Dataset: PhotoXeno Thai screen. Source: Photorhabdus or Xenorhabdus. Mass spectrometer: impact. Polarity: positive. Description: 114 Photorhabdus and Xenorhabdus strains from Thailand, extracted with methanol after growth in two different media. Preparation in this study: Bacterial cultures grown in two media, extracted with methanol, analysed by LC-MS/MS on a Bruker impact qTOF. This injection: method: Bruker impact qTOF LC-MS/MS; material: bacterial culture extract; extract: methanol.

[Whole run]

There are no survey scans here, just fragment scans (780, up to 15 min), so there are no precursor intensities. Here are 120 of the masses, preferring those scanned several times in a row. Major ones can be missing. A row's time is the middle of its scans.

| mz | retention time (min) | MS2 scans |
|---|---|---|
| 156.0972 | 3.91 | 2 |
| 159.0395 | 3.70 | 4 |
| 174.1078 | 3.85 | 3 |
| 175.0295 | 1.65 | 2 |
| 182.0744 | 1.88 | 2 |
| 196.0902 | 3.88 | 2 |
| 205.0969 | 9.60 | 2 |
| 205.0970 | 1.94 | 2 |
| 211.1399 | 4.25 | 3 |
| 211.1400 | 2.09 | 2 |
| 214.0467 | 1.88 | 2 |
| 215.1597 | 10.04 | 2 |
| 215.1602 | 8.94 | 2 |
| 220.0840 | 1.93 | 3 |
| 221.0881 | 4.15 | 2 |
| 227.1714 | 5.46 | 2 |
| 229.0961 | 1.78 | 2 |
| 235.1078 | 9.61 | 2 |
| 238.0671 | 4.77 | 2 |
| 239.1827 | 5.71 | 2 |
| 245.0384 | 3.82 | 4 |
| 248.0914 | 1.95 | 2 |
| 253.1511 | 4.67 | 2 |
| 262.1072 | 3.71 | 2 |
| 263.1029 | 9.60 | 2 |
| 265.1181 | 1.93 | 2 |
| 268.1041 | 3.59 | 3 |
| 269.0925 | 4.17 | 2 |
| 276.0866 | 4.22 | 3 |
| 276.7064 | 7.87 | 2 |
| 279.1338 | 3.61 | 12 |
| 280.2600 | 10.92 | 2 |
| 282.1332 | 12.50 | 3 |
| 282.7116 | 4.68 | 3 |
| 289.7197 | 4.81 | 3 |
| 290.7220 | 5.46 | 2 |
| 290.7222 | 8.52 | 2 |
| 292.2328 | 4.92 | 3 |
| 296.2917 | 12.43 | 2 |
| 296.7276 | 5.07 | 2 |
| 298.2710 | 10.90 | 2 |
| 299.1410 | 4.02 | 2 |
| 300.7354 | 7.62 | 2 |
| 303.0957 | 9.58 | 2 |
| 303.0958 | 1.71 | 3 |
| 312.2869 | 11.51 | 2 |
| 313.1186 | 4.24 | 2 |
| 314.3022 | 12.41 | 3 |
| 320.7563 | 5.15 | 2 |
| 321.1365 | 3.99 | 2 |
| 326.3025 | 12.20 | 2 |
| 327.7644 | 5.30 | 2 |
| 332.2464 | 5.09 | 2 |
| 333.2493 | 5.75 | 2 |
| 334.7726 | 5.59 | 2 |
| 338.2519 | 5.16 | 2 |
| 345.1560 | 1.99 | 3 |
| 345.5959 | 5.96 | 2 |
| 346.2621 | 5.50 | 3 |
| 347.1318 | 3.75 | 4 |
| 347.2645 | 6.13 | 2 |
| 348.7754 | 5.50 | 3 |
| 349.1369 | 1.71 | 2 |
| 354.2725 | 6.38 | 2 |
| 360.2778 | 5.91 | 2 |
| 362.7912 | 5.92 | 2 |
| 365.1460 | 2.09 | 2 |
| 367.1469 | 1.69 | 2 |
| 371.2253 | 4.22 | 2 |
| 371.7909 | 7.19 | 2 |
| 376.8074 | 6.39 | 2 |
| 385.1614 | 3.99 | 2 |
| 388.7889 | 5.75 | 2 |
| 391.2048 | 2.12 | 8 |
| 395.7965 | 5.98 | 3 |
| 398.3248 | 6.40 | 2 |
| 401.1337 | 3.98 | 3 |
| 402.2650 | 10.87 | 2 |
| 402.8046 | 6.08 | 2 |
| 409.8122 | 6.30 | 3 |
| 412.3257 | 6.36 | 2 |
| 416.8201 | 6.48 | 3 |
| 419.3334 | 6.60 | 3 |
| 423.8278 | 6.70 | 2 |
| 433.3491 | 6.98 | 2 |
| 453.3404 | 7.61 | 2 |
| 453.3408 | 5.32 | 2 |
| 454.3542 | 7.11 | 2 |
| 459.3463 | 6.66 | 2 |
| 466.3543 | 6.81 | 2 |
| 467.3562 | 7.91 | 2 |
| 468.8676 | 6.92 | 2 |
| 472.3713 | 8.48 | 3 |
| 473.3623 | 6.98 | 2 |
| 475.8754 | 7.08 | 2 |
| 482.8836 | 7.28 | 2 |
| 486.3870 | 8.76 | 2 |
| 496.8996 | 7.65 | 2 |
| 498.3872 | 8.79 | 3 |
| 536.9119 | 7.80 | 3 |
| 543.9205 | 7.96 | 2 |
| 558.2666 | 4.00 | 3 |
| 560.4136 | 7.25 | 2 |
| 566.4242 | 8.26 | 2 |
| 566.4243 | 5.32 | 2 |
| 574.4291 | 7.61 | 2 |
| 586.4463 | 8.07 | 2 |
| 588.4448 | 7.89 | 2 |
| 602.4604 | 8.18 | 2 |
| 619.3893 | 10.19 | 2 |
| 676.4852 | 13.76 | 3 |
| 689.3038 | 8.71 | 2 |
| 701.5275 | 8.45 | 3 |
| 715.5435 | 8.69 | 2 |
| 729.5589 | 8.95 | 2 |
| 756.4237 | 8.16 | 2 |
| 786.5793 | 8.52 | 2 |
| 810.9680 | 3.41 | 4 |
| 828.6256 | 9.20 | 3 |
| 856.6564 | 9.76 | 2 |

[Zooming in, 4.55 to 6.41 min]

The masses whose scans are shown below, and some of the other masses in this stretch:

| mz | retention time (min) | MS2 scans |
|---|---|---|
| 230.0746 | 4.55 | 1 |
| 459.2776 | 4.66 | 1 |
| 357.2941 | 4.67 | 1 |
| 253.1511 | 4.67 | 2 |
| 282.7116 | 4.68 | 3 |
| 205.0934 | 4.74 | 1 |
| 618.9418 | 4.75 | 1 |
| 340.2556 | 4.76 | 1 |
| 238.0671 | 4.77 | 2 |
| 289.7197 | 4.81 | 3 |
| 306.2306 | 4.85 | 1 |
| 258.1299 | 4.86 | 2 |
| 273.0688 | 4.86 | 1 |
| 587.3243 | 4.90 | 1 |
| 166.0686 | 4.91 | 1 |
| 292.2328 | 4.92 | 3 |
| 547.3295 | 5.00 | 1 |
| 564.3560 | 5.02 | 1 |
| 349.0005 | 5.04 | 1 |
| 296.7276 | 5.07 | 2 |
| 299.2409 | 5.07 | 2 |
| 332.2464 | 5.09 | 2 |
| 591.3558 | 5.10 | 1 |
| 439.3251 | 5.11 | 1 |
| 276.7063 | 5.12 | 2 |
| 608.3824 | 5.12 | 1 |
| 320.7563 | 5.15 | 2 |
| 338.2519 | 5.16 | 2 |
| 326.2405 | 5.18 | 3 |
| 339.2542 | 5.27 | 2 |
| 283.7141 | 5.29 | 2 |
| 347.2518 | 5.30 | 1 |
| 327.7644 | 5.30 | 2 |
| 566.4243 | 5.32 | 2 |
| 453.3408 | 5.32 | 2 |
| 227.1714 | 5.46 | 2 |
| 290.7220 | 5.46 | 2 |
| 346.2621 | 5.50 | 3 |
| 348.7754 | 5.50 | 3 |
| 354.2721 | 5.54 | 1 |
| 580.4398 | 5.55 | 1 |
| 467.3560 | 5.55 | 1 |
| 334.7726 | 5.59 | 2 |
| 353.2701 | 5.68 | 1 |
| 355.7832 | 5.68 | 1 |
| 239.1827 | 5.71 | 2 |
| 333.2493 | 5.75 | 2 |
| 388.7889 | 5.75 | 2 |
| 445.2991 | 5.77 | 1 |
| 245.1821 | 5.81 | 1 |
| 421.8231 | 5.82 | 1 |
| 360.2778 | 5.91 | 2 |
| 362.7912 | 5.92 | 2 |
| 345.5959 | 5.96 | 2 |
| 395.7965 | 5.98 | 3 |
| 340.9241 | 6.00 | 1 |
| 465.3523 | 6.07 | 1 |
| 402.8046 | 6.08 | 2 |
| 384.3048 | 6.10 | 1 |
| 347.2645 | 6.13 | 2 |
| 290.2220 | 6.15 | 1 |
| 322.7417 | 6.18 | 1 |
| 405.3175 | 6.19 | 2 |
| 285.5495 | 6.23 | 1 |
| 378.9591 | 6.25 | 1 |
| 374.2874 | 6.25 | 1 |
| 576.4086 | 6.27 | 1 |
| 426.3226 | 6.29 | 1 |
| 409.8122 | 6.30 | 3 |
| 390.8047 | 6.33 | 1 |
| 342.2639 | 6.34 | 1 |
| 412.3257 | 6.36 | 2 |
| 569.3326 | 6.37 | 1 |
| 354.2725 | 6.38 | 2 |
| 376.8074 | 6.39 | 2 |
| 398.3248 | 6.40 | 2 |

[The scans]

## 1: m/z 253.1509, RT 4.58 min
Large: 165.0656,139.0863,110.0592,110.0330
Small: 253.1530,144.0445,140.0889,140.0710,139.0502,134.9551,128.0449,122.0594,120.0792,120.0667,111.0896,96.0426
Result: Candidate ion formulas, none certain: C13H21N2O3+, score 0.10.

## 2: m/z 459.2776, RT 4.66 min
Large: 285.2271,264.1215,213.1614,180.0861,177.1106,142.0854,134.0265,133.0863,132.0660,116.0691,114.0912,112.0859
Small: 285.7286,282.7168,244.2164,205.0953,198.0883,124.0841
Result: Likely decaethylene glycol, OCCOCCOCCOCCOCCOCCOCCOCCOCCOCCO (C20H42O11, [M+H]+). A better scan would help confirm this. Estimated probability 0.74.
Candidates for C20H42O11 [M+H]+, with the chance of each:
decaethylene glycol, OCCOCCOCCOCCOCCOCCOCCOCCOCCOCCO 0.74
not listed 0.26
Annotated peaks:
213.1614: C16H21+
177.1106: C8H17O4+ from *CCOCCOCCOCCO
133.0863: C6H13O3+ from *CCOCCOCCO

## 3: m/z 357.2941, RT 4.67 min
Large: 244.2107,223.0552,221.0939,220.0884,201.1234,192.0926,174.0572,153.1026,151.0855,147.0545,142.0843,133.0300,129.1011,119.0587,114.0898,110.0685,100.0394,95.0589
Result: By mass alone: 100.0394 C4H6NO2+.

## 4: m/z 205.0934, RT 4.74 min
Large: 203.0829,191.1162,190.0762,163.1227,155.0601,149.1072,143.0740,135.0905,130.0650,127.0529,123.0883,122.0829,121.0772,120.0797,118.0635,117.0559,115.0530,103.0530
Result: Tentative composition C11H13N2O2+. A better scan would help confirm this. Estimated probability 0.88.
Annotated peaks:
155.0601: C10H7N2+
149.1072: C9H13N2+ (loss of C2O2)
135.0905: C8H11N2+ (loss of C3H2O2)
130.0650: C9H8N+ (loss of C2H5NO2)
127.0529: C10H7+ (loss of CH6N2O2)
121.0772: C7H9N2+ (loss of C4H4O2)
120.0797: C8H10N+ (loss of C3H3NO2)
118.0635: C8H8N+ (loss of C3H5NO2)
115.0530: C9H7+ (loss of C2H6N2O2)
103.0530: C8H7+ (loss of C3H6N2O2)

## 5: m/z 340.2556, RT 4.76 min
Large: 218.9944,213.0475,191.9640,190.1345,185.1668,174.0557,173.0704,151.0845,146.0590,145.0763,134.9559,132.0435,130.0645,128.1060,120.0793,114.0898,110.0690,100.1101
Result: By mass alone: 100.1101 C6H14N+.

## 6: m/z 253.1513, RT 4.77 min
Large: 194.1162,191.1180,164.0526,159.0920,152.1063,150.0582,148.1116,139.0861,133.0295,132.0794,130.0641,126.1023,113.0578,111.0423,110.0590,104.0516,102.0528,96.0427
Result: By mass alone: 102.0528 C4H8NO2+.

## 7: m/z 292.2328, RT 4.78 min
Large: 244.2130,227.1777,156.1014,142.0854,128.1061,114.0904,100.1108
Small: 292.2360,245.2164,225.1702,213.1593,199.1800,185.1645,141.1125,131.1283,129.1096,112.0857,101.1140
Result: By mass alone: 100.1108 C6H14N+.

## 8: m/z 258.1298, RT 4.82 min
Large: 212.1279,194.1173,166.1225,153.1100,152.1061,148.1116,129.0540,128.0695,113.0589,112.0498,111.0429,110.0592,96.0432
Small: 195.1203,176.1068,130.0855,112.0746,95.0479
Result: Ion C12H20NO5+, likely [M+H]+ of C12H19NO5; structure open. Estimated probability 0.73.
Annotated peaks:
212.1279: C11H18NO3+ (loss of CH2O2)
194.1173: C11H16NO2+ (loss of CH2O2 + H2O)
176.1068: C11H14NO+
166.1225: C10H16NO+ (loss of C2H4O4)
152.1061: C9H14NO+ (loss of C3H6O4)
148.1116: C10H14N+ (loss of C2H6O5)
130.0855: C6H12NO2+ (loss of C6H8O3)
129.0540: C6H9O3+ (loss of C6H11NO2)
128.0695: C6H10NO2+ (loss of C6H10O3)
113.0589: C6H9O2+ (loss of C6H11NO3)
112.0746: C6H10NO+ (loss of C6H10O4)
111.0429: C6H7O2+ (loss of C6H13NO3)
110.0592: C6H8NO+ (loss of C6H12O4)
96.0432: C5H6NO+ (loss of C7H14O4)
95.0479: C6H7O+ (loss of C6H13NO4)

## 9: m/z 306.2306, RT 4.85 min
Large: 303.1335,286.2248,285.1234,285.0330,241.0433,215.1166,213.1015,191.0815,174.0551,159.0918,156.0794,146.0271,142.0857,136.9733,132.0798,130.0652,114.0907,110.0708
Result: Precursor loses HF to 286.2248.

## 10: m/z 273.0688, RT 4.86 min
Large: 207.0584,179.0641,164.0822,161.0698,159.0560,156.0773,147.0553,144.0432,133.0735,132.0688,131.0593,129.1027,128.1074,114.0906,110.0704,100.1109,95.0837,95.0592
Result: No annotation.

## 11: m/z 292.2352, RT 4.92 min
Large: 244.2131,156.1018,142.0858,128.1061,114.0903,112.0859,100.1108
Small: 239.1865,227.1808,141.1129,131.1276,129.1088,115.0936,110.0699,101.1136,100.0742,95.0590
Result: By mass alone: 100.1108 C6H14N+. Candidate ion formulas, none certain: C17H30N3O+, score 0.17.

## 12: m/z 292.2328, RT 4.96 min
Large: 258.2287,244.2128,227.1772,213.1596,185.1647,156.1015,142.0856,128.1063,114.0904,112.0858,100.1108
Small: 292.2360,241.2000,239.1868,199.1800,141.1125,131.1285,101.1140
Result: By mass alone: 131.1285 C5H15N4+, 100.1108 C6H14N+. Candidate ion formulas, none certain: C12H30N5O3+, score 0.10.

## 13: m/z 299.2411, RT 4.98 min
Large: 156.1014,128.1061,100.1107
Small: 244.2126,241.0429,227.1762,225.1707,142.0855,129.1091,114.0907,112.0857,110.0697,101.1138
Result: By mass alone: 100.1107 C6H14N+. Candidate ion formulas, none certain: C15H31N4O2+, score 0.18.

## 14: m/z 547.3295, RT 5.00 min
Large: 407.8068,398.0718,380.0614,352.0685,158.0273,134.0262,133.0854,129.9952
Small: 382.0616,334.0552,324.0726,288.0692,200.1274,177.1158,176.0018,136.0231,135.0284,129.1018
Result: Tentative composition C24H51O13+. A better scan would help confirm this. Much of the strong signal is not assigned to this ion.

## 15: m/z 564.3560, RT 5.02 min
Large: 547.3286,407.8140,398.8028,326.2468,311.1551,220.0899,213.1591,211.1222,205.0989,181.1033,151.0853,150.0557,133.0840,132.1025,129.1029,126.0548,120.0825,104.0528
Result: Ion formula C24H54NO13+; adduct and structure open. A better scan would help confirm this.

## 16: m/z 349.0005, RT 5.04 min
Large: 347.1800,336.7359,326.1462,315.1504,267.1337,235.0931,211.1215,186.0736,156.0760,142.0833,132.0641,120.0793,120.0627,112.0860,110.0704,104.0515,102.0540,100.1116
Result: By mass alone: 132.0641 C5H10NO3+, 102.0540 C4H8NO2+, 100.1116 C6H14N+.

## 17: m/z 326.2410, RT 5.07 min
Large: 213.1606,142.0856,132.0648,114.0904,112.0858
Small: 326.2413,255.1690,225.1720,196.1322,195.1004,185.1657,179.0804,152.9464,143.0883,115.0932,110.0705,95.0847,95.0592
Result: Candidate ion formulas, none certain: C17H32N3O3+, score 0.25.

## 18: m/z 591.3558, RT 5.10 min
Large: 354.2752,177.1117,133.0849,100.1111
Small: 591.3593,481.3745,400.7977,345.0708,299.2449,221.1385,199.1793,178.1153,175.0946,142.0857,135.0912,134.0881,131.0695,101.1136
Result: Likely HO-PEG13-OH, OCCOCCOCCOCCOCCOCCOCCOCCOCCOCCOCCOCCOCCO (C26H54O14, [M+H]+). A better scan would help confirm this. Estimated probability 0.78.
Candidates for C26H54O14 [M+H]+, with the chance of each:
HO-PEG13-OH, OCCOCCOCCOCCOCCOCCOCCOCCOCCOCCOCCOCCOCCO 0.78
not listed 0.22
Annotated peaks:
591.3593: C26H55O14+ precursor
221.1385: C10H21O5+ from *CCOCCOCCOCCOCCO
177.1117: C8H17O4+ from *CCOCCOCCOCCO
133.0849: C6H13O3+ from *CCOCCOCCO
131.0695: C6H11O3+

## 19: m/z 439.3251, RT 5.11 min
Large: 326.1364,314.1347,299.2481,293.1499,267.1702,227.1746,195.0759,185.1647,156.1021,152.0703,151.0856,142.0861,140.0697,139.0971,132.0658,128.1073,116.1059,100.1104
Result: By mass alone: 100.1104 C6H14N+.

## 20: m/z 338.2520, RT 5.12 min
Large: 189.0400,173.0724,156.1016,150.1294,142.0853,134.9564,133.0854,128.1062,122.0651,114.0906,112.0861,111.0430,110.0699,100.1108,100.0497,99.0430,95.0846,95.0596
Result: By mass alone: 100.1108 C6H14N+. Candidate ion formulas, none certain: C16H36NO6+, score 0.25.

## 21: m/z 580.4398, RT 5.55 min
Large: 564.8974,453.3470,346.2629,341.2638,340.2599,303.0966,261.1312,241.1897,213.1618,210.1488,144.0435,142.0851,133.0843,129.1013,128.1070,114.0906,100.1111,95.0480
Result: By mass alone: 100.1111 C6H14N+.

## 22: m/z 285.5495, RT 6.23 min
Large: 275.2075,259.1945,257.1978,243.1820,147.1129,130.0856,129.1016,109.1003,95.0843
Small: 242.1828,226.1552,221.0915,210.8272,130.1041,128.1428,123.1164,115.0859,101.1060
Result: No annotation.

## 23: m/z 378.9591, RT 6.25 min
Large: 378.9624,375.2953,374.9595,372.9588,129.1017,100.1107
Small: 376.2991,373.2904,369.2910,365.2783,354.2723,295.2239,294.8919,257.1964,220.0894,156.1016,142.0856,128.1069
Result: By mass alone: 100.1107 C6H14N+.

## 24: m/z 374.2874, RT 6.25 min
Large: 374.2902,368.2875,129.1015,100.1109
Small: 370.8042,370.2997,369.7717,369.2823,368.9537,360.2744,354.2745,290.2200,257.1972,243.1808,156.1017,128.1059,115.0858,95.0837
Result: By mass alone: 115.0858 C5H11N2O+, 100.1109 C6H14N+.

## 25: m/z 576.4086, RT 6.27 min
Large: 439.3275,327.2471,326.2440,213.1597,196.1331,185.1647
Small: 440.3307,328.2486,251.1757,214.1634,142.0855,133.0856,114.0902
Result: Ion C31H54N5O5+, likely [M+H]+ of C31H53N5O5; structure open. Estimated probability 0.79.
Candidates for C31H53N5O5 [M+H]+, with the chance of each:
CNC(C(=O)NC(C(=O)N(C)C(C(=O)N(C)C(C(=O)NCCc1ccc(O)cc1)C(C)C)C(C)C)C(C)C)C(C)C 0.22
CNC(C(=O)NC(C(=O)N(C)C(C(=O)N(C)C(C(=O)NCCc1ccccc1O)C(C)C)C(C)C)C(C)C)C(C)C (in silico) 0.06
not listed 0.72
Annotated peaks:
213.1597: C11H21N2O2+
196.1331: C11H18NO2+
185.1647: C10H21N2O+
142.0855: C7H12NO2+

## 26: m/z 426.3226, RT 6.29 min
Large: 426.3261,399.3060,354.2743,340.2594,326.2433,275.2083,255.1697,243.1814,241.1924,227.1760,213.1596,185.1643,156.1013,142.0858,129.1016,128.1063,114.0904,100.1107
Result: By mass alone: 100.1107 C6H14N+.

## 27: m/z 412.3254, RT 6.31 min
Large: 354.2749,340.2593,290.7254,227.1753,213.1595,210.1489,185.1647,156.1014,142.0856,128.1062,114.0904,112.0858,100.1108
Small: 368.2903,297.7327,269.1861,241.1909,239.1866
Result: By mass alone: 100.1108 C6H14N+.

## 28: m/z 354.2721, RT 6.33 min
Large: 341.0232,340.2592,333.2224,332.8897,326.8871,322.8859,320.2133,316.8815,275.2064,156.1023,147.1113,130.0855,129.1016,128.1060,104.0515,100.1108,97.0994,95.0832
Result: By mass alone: 100.1108 C6H14N+, 97.0994 C7H13+.

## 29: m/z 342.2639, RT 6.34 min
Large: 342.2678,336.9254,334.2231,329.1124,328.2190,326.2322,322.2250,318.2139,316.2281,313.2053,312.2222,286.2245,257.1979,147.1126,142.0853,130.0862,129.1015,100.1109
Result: By mass alone: 100.1109 C6H14N+.

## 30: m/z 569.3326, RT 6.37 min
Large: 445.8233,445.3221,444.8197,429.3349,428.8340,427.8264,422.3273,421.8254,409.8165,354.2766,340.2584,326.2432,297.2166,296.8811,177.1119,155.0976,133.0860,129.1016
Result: Tentative composition C31H45N4O6+. Another ion of the same compound would help confirm this.

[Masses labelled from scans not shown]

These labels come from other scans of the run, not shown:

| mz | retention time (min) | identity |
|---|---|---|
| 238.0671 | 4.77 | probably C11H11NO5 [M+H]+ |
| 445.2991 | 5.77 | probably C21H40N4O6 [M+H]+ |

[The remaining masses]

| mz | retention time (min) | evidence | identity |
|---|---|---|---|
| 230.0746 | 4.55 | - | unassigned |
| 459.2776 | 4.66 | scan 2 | likely decaethylene glycol, C20H42O11 [M+H]+, usually a lab contaminant |
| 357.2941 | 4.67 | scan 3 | unassigned |
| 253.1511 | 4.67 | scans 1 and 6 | unassigned |
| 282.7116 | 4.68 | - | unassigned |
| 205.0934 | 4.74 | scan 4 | tentatively C11H13N2O2+ |
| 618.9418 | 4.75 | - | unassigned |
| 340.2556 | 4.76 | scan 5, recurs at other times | unassigned (perhaps background, or a peak's tail) |
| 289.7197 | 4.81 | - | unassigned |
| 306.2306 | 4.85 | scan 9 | unassigned |
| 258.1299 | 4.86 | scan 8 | probably C12H19NO5 [M+H]+ |
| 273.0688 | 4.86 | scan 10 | unassigned |
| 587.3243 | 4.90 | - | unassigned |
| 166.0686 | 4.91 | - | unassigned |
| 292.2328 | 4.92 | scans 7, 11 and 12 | unassigned |
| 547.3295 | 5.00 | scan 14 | tentatively C24H51O13+ (the spectrum may be mixed) |
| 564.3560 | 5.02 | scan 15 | probably C24H54NO13+ |
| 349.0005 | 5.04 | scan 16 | unassigned |
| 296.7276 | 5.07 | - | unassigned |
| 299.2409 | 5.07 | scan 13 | unassigned |
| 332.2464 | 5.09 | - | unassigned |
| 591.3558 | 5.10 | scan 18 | likely HO-PEG13-OH, C26H54O14 [M+H]+, usually a lab contaminant |
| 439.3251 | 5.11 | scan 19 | unassigned |
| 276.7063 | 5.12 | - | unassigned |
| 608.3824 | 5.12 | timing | probably [M+NH4]+ of the molecule that gives 591.3558 (likely HO-PEG13-OH), usually a lab contaminant |
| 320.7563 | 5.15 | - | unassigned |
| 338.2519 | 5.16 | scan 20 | unassigned |
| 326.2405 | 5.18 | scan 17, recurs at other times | unassigned (perhaps background, or a peak's tail) |
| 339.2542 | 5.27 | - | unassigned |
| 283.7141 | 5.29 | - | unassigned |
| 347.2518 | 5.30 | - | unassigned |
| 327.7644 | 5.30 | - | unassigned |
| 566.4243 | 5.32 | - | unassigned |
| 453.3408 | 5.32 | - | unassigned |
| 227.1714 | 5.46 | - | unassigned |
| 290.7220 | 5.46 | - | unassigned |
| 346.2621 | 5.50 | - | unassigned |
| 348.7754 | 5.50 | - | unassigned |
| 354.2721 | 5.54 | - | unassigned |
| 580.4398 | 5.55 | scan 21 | unassigned |
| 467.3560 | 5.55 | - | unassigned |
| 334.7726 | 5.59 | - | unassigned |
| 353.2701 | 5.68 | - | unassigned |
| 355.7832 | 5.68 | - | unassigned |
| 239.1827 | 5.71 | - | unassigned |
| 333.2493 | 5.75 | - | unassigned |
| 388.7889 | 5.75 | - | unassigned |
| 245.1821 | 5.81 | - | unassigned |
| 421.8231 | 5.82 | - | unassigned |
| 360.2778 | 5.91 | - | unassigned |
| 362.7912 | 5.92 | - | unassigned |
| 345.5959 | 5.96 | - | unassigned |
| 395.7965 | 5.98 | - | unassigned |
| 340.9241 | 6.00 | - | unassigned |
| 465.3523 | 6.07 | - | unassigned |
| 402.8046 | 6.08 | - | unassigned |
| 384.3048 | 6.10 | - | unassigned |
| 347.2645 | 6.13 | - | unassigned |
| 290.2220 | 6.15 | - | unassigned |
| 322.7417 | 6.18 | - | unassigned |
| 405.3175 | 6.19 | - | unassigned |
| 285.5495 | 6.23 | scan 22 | unassigned |
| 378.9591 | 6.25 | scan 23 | unassigned |
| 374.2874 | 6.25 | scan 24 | unassigned |
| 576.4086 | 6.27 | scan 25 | probably C31H53N5O5 [M+H]+ |
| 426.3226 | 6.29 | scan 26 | unassigned |
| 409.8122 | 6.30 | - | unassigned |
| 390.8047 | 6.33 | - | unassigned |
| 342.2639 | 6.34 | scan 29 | unassigned |
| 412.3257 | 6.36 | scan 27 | unassigned |
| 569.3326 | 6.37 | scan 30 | tentatively C31H45N4O6+ |
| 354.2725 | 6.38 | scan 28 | unassigned |
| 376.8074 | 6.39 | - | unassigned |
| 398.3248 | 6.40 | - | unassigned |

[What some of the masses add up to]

- At 5.10 min, 2 masses probably come from one molecule, likely HO-PEG13-OH (C26H54O14), usually a lab contaminant: 591.3558 [M+H]+ and 608.3824 [M+NH4]+.